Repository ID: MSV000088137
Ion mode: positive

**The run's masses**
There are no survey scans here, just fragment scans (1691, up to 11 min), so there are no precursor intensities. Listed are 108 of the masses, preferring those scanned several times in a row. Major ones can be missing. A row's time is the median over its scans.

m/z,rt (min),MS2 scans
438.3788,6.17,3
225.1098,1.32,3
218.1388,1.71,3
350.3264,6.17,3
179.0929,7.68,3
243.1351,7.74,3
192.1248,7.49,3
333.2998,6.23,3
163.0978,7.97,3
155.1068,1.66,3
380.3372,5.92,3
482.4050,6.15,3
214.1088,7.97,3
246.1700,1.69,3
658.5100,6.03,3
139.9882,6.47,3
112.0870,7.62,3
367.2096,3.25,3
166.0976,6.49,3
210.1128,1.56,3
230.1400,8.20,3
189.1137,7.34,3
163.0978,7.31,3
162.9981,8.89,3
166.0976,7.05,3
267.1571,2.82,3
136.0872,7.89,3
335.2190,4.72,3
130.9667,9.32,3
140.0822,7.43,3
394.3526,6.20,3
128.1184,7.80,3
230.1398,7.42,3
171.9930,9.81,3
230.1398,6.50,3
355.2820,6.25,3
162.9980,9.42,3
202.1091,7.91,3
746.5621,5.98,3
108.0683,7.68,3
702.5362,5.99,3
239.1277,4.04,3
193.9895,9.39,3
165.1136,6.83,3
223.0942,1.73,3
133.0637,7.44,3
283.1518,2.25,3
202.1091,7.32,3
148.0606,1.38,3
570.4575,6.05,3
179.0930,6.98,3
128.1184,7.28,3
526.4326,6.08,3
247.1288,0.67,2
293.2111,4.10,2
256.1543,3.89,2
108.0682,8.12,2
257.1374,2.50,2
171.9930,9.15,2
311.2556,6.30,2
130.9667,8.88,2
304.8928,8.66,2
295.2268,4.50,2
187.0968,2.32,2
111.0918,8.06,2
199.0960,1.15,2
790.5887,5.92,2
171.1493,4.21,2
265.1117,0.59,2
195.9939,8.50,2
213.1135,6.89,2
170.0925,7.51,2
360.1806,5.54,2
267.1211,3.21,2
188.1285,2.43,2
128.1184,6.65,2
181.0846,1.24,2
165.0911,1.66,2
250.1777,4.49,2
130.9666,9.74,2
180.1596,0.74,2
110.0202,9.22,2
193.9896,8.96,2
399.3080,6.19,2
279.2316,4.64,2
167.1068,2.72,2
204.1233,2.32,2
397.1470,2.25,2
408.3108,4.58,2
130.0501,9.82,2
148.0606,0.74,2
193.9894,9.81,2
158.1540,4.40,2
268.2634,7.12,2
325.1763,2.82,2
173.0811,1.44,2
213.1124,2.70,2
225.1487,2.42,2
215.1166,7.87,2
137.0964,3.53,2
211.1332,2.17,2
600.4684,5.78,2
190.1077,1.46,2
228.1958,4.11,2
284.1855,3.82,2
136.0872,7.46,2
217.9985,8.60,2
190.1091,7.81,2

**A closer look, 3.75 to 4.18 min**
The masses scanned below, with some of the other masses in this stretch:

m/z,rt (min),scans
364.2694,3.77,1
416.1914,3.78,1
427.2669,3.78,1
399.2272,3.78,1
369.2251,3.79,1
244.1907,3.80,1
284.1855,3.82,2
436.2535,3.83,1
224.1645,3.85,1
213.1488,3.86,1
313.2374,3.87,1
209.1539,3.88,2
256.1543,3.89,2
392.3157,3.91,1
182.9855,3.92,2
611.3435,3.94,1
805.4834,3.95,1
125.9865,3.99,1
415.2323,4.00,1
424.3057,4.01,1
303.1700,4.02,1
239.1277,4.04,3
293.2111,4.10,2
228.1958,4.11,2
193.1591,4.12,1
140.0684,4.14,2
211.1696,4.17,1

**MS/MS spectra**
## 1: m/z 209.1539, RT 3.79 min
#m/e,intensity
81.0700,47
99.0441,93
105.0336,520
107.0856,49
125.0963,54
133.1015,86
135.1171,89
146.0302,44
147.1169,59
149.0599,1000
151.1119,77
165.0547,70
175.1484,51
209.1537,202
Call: Likely formula C13H20O2 ([M+H]+, ion C13H21O2+). Much of the strong signal is not assigned to this ion.

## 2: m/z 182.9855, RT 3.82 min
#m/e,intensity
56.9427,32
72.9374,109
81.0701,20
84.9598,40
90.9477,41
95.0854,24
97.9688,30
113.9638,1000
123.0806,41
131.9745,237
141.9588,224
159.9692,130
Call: Likely inorganic or metal-containing ion. (p = 0.80)

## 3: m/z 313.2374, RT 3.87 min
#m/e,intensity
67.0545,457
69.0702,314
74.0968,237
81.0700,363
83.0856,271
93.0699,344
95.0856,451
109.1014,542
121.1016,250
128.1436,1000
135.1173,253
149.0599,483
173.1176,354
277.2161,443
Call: Mass differences fit 2 H2O to 277.2161. Likely formula C18H32O4 ([M+H]+, ion C18H33O4+). (p = 0.78)

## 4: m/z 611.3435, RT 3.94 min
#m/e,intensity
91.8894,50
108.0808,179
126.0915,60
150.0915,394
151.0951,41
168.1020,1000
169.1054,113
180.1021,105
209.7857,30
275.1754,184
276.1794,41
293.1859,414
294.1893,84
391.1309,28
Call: Ion formula probably C33H47N4O7+. (p = 0.85)

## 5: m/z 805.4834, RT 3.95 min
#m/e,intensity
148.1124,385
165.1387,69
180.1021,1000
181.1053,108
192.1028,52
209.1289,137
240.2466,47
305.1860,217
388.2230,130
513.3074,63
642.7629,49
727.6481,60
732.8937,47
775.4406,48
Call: Small ions: 165.1387 C10H17N2+, 148.1124 C10H14N+. Formula: undetermined. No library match.

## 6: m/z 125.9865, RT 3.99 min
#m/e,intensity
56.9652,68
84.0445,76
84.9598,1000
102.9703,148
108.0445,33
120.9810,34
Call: Reads as calcium adduct ion (CaC3H4NO2+). (p = 0.65)

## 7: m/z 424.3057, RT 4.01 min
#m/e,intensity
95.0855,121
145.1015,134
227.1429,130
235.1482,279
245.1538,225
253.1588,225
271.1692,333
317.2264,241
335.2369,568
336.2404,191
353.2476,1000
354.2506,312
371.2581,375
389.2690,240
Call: Mass differences fit H2O + NH3 to 389.2690. [M+NH4]+ of C24H38O5; best candidate, uncertain: 7-Ketodeoxycholic acid, CC(CCC(=O)O)C1CCC2C3C(=O)CC4CC(O)CCC4(C)C3CC(O)C12C. (p = 0.66). Likely class: Steroids and steroid derivatives.
Structure candidates for C24H38O5 [M+NH4]+, most likely first:
- 7-Ketodeoxycholic acid, CC(CCC(=O)O)C1CCC2C3C(=O)CC4CC(O)CCC4(C)C3CC(O)C12C (0.66)
- other (0.34)

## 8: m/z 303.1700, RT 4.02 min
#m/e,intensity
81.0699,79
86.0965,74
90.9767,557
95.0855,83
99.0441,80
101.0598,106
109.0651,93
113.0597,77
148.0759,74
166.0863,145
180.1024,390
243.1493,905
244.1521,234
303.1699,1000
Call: Mass differences fit C2H4O2 to 243.1493. Likely formula C17H22N2O3 ([M+H]+, ion C17H23N2O3+). A better scan would help confirm this. (p = 0.83).
Structure candidates for C17H22N2O3 [M+H]+, most likely first:
- CCC1=C(C)C(=O)NC1=Cc1[nH]c(C)c(CCC(=O)O)c1C (0.23)
- other (0.77)

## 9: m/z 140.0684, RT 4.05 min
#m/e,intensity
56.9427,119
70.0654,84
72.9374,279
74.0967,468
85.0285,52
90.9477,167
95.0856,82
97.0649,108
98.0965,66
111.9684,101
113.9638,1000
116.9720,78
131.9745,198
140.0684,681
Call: Ion formula probably C5H11NNaO2+. This spectrum alone may not be enough to confirm it. Much of the strong signal is not assigned to this ion.

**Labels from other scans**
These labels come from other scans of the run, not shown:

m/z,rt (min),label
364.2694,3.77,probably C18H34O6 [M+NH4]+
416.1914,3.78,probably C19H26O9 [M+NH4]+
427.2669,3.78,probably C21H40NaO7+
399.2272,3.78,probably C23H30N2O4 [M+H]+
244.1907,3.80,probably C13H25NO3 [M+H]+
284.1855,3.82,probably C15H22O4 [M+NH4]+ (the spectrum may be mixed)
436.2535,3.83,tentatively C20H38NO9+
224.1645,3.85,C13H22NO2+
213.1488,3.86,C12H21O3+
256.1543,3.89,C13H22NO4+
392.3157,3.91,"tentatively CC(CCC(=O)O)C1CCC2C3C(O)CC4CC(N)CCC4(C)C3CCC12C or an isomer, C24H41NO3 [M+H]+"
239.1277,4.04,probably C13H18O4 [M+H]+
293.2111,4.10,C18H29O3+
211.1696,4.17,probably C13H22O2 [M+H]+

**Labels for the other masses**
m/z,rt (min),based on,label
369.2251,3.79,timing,probably [M+Na]+ of the molecule that gives 364.2694 (C18H34O6)
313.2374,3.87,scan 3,probably C18H32O4 [M+H]+
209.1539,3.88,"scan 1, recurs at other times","probably C13H20O2 [M+H]+ (the spectrum may be mixed) (perhaps background, or a peak's tail)"
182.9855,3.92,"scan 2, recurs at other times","probably an inorganic or metal-containing ion (perhaps background, or a peak's tail)"
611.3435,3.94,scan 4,tentatively C33H47N4O7+
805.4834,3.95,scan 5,no label
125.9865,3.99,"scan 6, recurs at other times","probably a calcium adduct ion (perhaps background, or a peak's tail)"
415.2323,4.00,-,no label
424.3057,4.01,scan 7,"tentatively 7-Ketodeoxycholic acid, C24H38O5 [M+NH4]+"
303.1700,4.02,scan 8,probably C17H22N2O3 [M+H]+
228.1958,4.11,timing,probably [M+NH4]+ of the molecule that gives 211.1696 (C13H22O2)
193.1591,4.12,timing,probably [M+H-H2O]+ of the molecule that gives 211.1696 (C13H22O2)
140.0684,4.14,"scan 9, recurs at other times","tentatively C5H11NNaO2+ (the spectrum may be mixed) (perhaps background, or a peak's tail)"

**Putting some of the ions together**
- At 3.77 min, 2 masses probably come from one molecule, C18H34O6: 364.2694 [M+NH4]+ and 369.2251 [M+Na]+.
- At 4.17 min, 3 masses probably come from one molecule, C13H22O2: 211.1696 [M+H]+, 228.1958 [M+NH4]+ and 193.1591 [M+H-H2O]+.